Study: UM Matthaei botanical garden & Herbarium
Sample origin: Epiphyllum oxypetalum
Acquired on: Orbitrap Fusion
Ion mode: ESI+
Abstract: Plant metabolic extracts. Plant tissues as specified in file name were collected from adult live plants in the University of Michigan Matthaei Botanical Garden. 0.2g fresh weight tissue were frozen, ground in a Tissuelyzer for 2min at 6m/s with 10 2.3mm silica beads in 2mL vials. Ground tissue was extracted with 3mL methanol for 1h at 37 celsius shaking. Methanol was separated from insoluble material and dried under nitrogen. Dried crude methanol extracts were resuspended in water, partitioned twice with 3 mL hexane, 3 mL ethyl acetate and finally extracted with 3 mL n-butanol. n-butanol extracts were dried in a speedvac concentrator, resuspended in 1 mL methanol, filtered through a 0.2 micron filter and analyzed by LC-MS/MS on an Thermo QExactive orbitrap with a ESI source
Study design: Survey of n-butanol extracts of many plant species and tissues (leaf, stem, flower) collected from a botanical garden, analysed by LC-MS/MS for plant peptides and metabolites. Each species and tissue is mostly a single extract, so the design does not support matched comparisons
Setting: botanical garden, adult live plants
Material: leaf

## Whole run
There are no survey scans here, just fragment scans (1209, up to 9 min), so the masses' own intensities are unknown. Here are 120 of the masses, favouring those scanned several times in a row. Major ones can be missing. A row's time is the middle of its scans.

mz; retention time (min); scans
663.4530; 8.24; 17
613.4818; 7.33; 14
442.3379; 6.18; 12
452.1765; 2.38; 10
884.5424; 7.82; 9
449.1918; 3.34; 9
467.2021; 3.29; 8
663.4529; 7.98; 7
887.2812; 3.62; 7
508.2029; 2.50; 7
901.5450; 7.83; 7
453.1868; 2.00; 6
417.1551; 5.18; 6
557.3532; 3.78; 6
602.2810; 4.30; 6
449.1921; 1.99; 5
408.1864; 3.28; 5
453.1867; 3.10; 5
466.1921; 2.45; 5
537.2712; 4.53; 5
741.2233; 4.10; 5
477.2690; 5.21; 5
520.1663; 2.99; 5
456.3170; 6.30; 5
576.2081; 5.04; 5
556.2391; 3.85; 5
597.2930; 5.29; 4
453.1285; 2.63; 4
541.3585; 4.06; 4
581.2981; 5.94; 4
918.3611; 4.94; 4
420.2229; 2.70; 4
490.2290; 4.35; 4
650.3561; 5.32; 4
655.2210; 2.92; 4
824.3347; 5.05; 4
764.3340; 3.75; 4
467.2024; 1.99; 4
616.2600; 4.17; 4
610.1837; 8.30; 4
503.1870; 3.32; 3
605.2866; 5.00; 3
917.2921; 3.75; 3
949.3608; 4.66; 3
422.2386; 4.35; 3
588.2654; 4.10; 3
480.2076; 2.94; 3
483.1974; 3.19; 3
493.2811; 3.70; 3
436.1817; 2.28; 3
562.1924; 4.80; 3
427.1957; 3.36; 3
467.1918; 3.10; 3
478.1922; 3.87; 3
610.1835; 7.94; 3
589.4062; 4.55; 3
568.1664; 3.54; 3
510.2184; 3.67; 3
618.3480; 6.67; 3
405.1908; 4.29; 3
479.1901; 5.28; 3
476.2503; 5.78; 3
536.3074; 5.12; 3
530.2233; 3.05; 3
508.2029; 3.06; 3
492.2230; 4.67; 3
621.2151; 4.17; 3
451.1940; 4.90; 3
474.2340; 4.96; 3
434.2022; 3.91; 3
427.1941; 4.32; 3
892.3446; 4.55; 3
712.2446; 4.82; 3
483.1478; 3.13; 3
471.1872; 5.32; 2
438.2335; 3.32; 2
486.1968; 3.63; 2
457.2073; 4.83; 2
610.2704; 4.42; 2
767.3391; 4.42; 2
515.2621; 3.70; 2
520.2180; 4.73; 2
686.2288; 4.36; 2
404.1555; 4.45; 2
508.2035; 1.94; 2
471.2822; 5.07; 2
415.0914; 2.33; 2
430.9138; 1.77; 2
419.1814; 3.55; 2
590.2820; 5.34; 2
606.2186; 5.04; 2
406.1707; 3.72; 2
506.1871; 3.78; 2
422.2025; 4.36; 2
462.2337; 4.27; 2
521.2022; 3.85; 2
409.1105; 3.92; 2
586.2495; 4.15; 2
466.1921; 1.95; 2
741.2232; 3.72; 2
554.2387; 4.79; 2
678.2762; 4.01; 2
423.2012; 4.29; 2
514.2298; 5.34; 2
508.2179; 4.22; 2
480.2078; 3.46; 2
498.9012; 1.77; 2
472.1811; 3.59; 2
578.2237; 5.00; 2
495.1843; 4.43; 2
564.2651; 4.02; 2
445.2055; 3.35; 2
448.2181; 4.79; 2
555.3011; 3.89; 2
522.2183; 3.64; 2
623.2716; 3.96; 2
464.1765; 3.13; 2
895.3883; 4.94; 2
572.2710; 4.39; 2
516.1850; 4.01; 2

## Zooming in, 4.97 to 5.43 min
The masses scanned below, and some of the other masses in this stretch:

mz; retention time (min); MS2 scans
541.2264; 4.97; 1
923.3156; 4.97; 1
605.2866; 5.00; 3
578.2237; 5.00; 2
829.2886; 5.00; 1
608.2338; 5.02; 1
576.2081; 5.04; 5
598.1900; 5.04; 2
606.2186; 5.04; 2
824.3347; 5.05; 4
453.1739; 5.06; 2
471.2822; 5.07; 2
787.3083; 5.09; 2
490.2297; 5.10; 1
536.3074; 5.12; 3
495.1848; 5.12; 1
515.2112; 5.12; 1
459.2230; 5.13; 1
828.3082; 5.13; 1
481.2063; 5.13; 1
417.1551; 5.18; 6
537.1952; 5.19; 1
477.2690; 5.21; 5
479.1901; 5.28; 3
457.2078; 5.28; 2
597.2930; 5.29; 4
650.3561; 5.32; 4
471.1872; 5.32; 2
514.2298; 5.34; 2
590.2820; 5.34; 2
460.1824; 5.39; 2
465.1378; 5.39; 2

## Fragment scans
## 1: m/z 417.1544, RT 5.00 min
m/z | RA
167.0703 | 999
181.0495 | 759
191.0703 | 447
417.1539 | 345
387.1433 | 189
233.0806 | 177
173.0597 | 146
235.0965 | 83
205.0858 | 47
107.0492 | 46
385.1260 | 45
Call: Ion formula C22H25O8+; adduct and structure open. (p = 1.00). Class: Furanoid lignans.
Peak formulas, by exact mass:
107.0492 C7H7O+
167.0703 C9H11O3+
173.0597 C11H9O2+
181.0495 C9H9O4+
191.0703 C11H11O3+
205.0858 C12H13O3+
233.0806 C13H13O4+ (C9H12O4 lost)
235.0965 C13H15O4+ (C9H10O4 lost)
387.1433 C21H23O7+ (CH2O lost)
417.1539 C22H25O8+ (precursor)

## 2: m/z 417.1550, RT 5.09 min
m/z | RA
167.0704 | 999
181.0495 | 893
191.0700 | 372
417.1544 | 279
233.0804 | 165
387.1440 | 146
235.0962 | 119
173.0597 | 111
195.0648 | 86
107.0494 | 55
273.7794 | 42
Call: Ion formula C22H25O8+; adduct and structure open. (p = 1.00).
Peak formulas, by exact mass:
107.0494 C7H7O+
167.0704 C9H11O3+
173.0597 C11H9O2+
181.0495 C9H9O4+
191.0700 C11H11O3+
195.0648 C10H11O4+
233.0804 C13H13O4+ (C9H12O4 lost)
235.0962 C13H15O4+ (C9H10O4 lost)
387.1440 C21H23O7+ (CH2O lost)
417.1544 C22H25O8+ (precursor)

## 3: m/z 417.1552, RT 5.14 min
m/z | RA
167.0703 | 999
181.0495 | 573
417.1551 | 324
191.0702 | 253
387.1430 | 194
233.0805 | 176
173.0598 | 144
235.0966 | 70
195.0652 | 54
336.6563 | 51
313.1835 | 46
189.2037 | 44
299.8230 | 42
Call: Tentatively Ciwujiatone, COc1cc(C(=O)C2COC(c3cc(OC)c(O)c(OC)c3)C2CO)cc(OC)c1O (C22H26O9, [M+H-H2O]+). (p = 0.59).
Peak formulas, by exact mass:
167.0703 C9H11O3+
173.0598 C11H9O2+
181.0495 C9H9O4+
191.0702 C11H11O3+
195.0652 C10H11O4+
233.0805 C13H13O4+ (C9H12O4 lost)
235.0966 C13H15O4+ (C9H10O4 lost)
387.1430 C21H23O7+ (CH2O lost)
417.1551 C22H25O8+ (precursor)
Candidates for C22H26O9 [M+H-H2O]+, with the chance of each:
Ciwujiatone, COc1cc(C(=O)C2COC(c3cc(OC)c(O)c(OC)c3)C2CO)cc(OC)c1O, p=59%
COc1cc(C2OCC3C2COC3(O)c2cc(OC)c(O)c(OC)c2)cc(OC)c1O (in silico), p=3%
something else, p=38%

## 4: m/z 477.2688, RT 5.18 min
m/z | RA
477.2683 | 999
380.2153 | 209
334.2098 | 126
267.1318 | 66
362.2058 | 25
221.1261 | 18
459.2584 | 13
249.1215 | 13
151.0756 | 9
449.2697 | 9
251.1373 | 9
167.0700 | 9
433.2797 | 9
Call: Ion C22H38N4NaO6+, likely [M+Na]+ of C22H38N4O6; structure open. (p = 0.98).
Peak formulas, by exact mass:
151.0756 C9H11O2+
167.0700 C9H11O3+
221.1261 C10H18N2NaO2+
249.1215 C11H18N2NaO3+
251.1373 C11H20N2NaO3+
267.1318 C11H20N2NaO4+
334.2098 C16H29N3NaO3+ (C6H9NO3 lost)
362.2058 C17H29N3NaO4+ (C5H9NO2 lost)
380.2153 C17H31N3NaO5+ (C5H7NO lost)
433.2797 C21H38N4NaO4+ (CO2 lost)
459.2584 C22H36N4NaO5+ (H2O lost)
477.2683 C22H38N4NaO6+ (precursor)

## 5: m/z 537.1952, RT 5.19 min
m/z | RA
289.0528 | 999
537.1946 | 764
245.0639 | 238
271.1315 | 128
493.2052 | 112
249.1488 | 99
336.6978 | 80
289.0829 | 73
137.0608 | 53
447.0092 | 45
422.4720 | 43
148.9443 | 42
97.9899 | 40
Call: Ion formula probably C24H34NaO12+. (p = 0.80).
Peak formulas, by exact mass:
245.0639 C8H14NaO7+
249.1488 C15H21O3+
271.1315 C15H20NaO3+
289.0528 C9H14NaO9+
493.2052 C23H34NaO10+ (CO2 lost)
537.1946 C24H34NaO12+ (precursor)

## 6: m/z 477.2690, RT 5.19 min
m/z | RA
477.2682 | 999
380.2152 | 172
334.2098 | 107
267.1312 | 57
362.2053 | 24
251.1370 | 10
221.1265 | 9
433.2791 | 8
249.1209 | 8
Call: Ion C22H38N4NaO6+, likely [M+Na]+ of C22H38N4O6; structure open. (p = 0.99).
Peak formulas, by exact mass:
221.1265 C10H18N2NaO2+
249.1209 C11H18N2NaO3+
251.1370 C11H20N2NaO3+
334.2098 C16H29N3NaO3+ (C6H9NO3 lost)
362.2053 C17H29N3NaO4+ (C5H9NO2 lost)
380.2152 C17H31N3NaO5+ (C5H7NO lost)
433.2791 C21H38N4NaO4+ (CO2 lost)
477.2682 C22H38N4NaO6+ (precursor)

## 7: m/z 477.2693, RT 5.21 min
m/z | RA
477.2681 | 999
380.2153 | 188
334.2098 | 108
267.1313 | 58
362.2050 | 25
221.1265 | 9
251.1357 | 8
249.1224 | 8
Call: Ion C22H38N4NaO6+, likely [M+Na]+ of C22H38N4O6; structure open. (p = 0.99).
Peak formulas, by exact mass:
221.1265 C10H18N2NaO2+
251.1357 C8H19N4O5+
267.1313 C11H20N2NaO4+
334.2098 C16H29N3NaO3+ (C6H9NO3 lost)
362.2050 C17H29N3NaO4+ (C5H9NO2 lost)
380.2153 C17H31N3NaO5+ (C5H7NO lost)
477.2681 C22H38N4NaO6+ (precursor)

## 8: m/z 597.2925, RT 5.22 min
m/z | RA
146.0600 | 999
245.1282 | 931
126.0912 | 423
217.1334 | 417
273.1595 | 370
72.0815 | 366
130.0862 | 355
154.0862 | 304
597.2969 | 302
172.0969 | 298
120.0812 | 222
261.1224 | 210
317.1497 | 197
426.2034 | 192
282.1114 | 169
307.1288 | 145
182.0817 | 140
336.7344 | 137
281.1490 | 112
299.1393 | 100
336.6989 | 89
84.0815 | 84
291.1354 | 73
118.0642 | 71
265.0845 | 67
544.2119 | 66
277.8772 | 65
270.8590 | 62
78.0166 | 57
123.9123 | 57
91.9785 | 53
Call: Ion formula probably C31H41N4O8+. (p = 0.51).
Peak formulas, by exact mass:
72.0815 C4H10N+
84.0815 C5H10N+
120.0812 C8H10N+
126.0912 C7H12NO+
130.0862 C6H12NO2+
146.0600 C9H8NO+
154.0862 C8H12NO2+
172.0969 C8H14NO3+
182.0817 C9H12NO3+
217.1334 C13H17N2O+
245.1282 C14H17N2O2+
261.1224 C14H17N2O3+
273.1595 C16H21N2O2+
281.1490 C14H21N2O4+
282.1114 C15H14N4O2+•
299.1393 C17H19N2O3+
307.1288 C15H19N2O5+
317.1497 C17H21N2O4+
426.2034 C23H28N3O5+ (C8H13NO3 lost)
597.2969 C31H41N4O8+ (precursor)

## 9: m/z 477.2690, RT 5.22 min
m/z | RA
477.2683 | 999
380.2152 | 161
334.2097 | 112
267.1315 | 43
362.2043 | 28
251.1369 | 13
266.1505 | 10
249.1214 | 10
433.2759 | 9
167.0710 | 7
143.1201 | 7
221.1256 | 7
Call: Ion C22H38N4NaO6+, likely [M+Na]+ of C22H38N4O6; structure open. (p = 0.99).
Peak formulas, by exact mass:
167.0710 C9H11O3+
221.1256 C10H18N2NaO2+
249.1214 C11H18N2NaO3+
251.1369 C11H20N2NaO3+
266.1505 C13H20N3O3+
267.1315 C11H20N2NaO4+
334.2097 C16H29N3NaO3+ (C6H9NO3 lost)
362.2043 C17H29N3NaO4+ (C5H9NO2 lost)
380.2152 C17H31N3NaO5+ (C5H7NO lost)
477.2683 C22H38N4NaO6+ (precursor)

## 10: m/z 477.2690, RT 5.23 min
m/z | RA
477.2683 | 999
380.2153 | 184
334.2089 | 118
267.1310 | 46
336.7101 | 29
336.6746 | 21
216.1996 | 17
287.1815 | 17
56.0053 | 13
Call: Ion C22H38N4NaO6+, likely [M+Na]+ of C22H38N4O6; structure open. (p = 0.96).
Peak formulas, by exact mass:
334.2089 C16H29N3NaO3+ (C6H9NO3 lost)
380.2153 C17H31N3NaO5+ (C5H7NO lost)
477.2683 C22H38N4NaO6+ (precursor)

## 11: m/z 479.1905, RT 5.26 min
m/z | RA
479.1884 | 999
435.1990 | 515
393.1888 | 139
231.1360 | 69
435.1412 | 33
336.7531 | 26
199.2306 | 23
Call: Ion C22H32NaO10+, likely [M+Na]+ of C22H32O10; structure open. (p = 0.94).
Peak formulas, by exact mass:
231.1360 C13H20NaO2+
393.1888 C19H30NaO7+ (C3H2O3 lost)
435.1990 C21H32NaO8+ (CO2 lost)
479.1884 C22H32NaO10+ (precursor)
Candidates for C22H32O10 [M+Na]+, with the chance of each:
CC1=CC(=O)CC(C)(C)C1C=CC(C)OC1OC(COC(=O)CC(=O)O)C(O)C(O)C1O (in silico), p=16%
something else, p=84%

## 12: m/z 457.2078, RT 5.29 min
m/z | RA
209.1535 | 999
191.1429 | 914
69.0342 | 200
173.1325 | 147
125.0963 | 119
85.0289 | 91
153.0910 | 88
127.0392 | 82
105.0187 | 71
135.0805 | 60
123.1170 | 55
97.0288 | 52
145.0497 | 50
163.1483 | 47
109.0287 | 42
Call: Elutes with scan 11, and together they fit one molecule, C22H32O10, as [M+Na]+ there and [M+H]+ here. So this ion is probably C22H33O10+.
Peak formulas, by exact mass:
69.0342 C4H5O+
85.0289 C4H5O2+
97.0288 C5H5O2+
105.0187 C3H5O4+
109.0287 C6H5O2+
123.1170 C9H15+
125.0963 C8H13O+
127.0392 C6H7O3+
135.0805 C9H11O+
145.0497 C6H9O4+
153.0910 C9H13O2+
163.1483 C12H19+
173.1325 C13H17+
191.1429 C13H19O+
209.1535 C13H21O2+
Candidates for C22H32O10 [M+H]+, with the chance of each:
CC1=CC(=O)CC(C)(C)C1C=CC(C)OC1OC(COC(=O)CC(=O)O)C(O)C(O)C1O (in silico), p=14%
something else, p=86%

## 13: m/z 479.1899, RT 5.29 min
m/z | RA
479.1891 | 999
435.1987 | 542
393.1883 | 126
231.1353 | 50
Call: Ion C22H32NaO10+, likely [M+Na]+ of C22H32O10; structure open. (p = 0.94).
Peak formulas, by exact mass:
231.1353 C13H20NaO2+
393.1883 C19H30NaO7+ (C3H2O3 lost)
435.1987 C21H32NaO8+ (CO2 lost)
479.1891 C22H32NaO10+ (precursor)
Candidates for C22H32O10 [M+Na]+, with the chance of each:
CC1=CC(=O)CC(C)(C)C1C=CC(C)OC1OC(COC(=O)CC(=O)O)C(O)C(O)C1O (in silico), p=16%
something else, p=84%

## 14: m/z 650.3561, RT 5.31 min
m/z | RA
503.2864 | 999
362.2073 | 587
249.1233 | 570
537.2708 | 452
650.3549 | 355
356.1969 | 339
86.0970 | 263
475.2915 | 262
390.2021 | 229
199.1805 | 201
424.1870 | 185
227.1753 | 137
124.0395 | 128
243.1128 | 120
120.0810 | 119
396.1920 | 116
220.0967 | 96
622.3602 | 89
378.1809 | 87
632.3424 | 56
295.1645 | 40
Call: Ion C35H48N5O7+, likely [M+H]+ of C35H47N5O7; structure open. (p = 0.85).
Peak formulas, by exact mass:
86.0970 C5H12N+
120.0810 C8H10N+
124.0395 C6H6NO2+
199.1805 C11H23N2O+
220.0967 C12H14NO3+
227.1753 C12H23N2O2+
243.1128 C14H15N2O2+
249.1233 C13H17N2O3+
295.1645 C15H23N2O4+
356.1969 C20H26N3O3+
362.2073 C19H28N3O4+
378.1809 C22H24N3O3+
390.2021 C20H28N3O5+
396.1920 C22H26N3O4+
424.1870 C23H26N3O5+
475.2915 C25H39N4O5+ (C10H9NO2 lost)
503.2864 C26H39N4O6+ (C9H9NO lost)
537.2708 C29H37N4O6+ (C6H11NO lost)
622.3602 C34H48N5O6+ (CO lost)
632.3424 C35H46N5O6+ (H2O lost)
650.3549 C35H48N5O7+ (precursor)

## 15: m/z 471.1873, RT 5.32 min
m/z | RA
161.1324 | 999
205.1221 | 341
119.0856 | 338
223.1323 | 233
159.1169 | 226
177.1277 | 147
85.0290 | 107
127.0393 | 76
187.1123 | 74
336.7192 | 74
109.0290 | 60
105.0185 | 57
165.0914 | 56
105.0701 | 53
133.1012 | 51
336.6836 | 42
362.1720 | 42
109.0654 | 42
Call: Ion formula probably C22H31O11+. (p = 0.51).
Peak formulas, by exact mass:
85.0290 C4H5O2+
105.0185 C3H5O4+
105.0701 C8H9+
109.0290 C6H5O2+
109.0654 C7H9O+
119.0856 C9H11+
127.0393 C6H7O3+
133.1012 C10H13+
159.1169 C12H15+
161.1324 C12H17+
165.0914 C10H13O2+
177.1277 C12H17O+
187.1123 C13H15O+
205.1221 C13H17O2+
223.1323 C13H19O3+

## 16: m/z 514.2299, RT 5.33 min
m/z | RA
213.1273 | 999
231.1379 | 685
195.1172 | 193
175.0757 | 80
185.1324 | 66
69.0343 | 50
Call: Ion formula probably C24H36NO11+. This scan alone may not settle the call. (p = 0.61).
Peak formulas, by exact mass:
69.0343 C4H5O+
175.0757 C11H11O2+
185.1324 C14H17+
195.1172 C15H15+
213.1273 C15H17O+
231.1379 C15H19O2+

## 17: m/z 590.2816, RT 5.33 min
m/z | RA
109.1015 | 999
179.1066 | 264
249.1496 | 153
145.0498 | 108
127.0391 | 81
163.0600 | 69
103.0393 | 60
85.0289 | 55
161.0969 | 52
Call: Ion formula probably C27H44NO13+. Another ion of the same compound would help confirm this. (p = 0.59).
Peak formulas, by exact mass:
85.0289 C4H5O2+
103.0393 C4H7O3+
109.1015 C8H13+
127.0391 C6H7O3+
145.0498 C6H9O4+
161.0969 C11H13O+
163.0600 C6H11O5+
179.1066 C11H15O2+
249.1496 C15H21O3+

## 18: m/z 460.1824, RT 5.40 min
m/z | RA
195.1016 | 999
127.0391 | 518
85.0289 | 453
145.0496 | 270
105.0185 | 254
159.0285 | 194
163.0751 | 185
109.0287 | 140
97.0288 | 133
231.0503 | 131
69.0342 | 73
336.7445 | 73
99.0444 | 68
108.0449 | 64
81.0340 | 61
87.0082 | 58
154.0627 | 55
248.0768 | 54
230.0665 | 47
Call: Ion C20H30NO11+, likely [M+NH4]+ of C20H26O11; structure open. (p = 0.98).
Peak formulas, by exact mass:
69.0342 C4H5O+
81.0340 C5H5O+
85.0289 C4H5O2+
87.0082 C3H3O3+
97.0288 C5H5O2+
99.0444 C5H7O2+
105.0185 C3H5O4+
109.0287 C6H5O2+
127.0391 C6H7O3+
145.0496 C6H9O4+
159.0285 C6H7O5+
163.0751 C10H11O2+
195.1016 C11H15O3+
230.0665 C9H12NO6+
231.0503 C9H11O7+
248.0768 C9H14NO7+
Candidates for C20H26O11 [M+NH4]+, with the chance of each:
C=CCc1cc(OC)c(OC2OC(COC(=O)CC(=O)O)C(O)C(O)C2O)c(OC)c1 (in silico), p=11%
something else, p=89%

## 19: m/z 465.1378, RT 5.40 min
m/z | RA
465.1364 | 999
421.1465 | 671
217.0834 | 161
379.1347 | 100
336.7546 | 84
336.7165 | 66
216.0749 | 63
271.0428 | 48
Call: Comes out with scan 18, and together they fit one molecule, C20H26O11, as [M+NH4]+ there and [M+Na]+ here. So this ion is probably C20H26NaO11+.
Peak formulas, by exact mass:
217.0834 C11H14NaO3+
271.0428 C9H12NaO8+ (C11H14O3 lost)
421.1465 C19H26NaO9+ (CO2 lost)
465.1364 C20H26NaO11+ (precursor)
Candidates for C20H26O11 [M+Na]+, with the chance of each:
CC=Cc1cc(OC)c(OC2OC(COC(=O)CC(=O)O)C(O)C(O)C2O)c(OC)c1 (in silico), p=18%
something else, p=82%

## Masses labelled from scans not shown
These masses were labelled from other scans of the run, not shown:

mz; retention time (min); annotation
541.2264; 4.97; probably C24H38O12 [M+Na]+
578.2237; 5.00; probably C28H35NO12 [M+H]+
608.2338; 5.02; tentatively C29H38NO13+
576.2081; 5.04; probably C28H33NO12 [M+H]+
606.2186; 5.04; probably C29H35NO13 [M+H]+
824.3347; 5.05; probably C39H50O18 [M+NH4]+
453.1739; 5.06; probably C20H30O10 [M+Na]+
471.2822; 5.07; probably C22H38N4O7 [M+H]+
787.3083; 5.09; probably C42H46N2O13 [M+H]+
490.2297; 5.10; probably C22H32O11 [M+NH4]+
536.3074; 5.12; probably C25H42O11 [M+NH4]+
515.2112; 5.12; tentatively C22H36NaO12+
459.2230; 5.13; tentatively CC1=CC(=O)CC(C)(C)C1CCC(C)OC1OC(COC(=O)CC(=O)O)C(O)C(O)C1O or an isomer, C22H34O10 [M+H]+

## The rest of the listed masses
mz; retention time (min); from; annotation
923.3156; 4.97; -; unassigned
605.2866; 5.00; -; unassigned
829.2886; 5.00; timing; probably [M+Na]+ of the molecule that gives 824.3347 (C39H50O18)
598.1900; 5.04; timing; probably [M+Na]+ of the molecule that gives 576.2081 (C28H33NO12)
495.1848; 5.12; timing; probably [M+Na]+ of the molecule that gives 490.2297 (C22H32O11)
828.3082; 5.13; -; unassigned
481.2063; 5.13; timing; probably [M+Na]+ of the molecule that gives 459.2230 (C22H34O10)
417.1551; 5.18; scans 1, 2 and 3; tentatively Ciwujiatone, C22H26O9 [M+H-H2O]+
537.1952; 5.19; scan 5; tentatively C24H34NaO12+
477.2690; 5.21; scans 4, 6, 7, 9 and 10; probably C22H38N4O6 [M+Na]+
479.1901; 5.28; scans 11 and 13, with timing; probably [M+Na]+ of the molecule that gives 457.2078 (C22H32O10)
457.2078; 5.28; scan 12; probably C22H32O10 [M+H]+
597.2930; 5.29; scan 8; tentatively C31H41N4O8+
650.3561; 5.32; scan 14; probably C35H47N5O7 [M+H]+
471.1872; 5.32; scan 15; tentatively C22H31O11+
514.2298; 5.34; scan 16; tentatively C24H36NO11+
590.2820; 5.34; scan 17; tentatively C27H44NO13+
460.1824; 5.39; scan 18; probably C20H26O11 [M+NH4]+
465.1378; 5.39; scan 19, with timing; probably [M+Na]+ of the molecule that gives 460.1824 (C20H26O11)

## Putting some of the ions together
- At 5.04 min, 2 masses probably come from one molecule, C28H33NO12: 576.2081 [M+H]+ and 598.1900 [M+Na]+.
- At 5.05 min, 2 masses probably come from one molecule, C39H50O18: 824.3347 [M+NH4]+ and 829.2886 [M+Na]+.
- At 5.10 min, 2 masses probably come from one molecule, C22H32O11: 490.2297 [M+NH4]+ and 495.1848 [M+Na]+.
- At 5.13 min, 2 masses probably come from one molecule, tentatively CC1=CC(=O)CC(C)(C)C1CCC(C)OC1OC(COC(=O)CC(=O)O)C(O)C(O)C1O or an isomer (C22H34O10): 459.2230 [M+H]+ and 481.2063 [M+Na]+.
- At 5.28 min, 2 masses probably come from one molecule, C22H32O10: 457.2078 [M+H]+ and 479.1901 [M+Na]+.
- At 5.39 min, 2 masses probably come from one molecule, C20H26O11: 460.1824 [M+NH4]+ and 465.1378 [M+Na]+.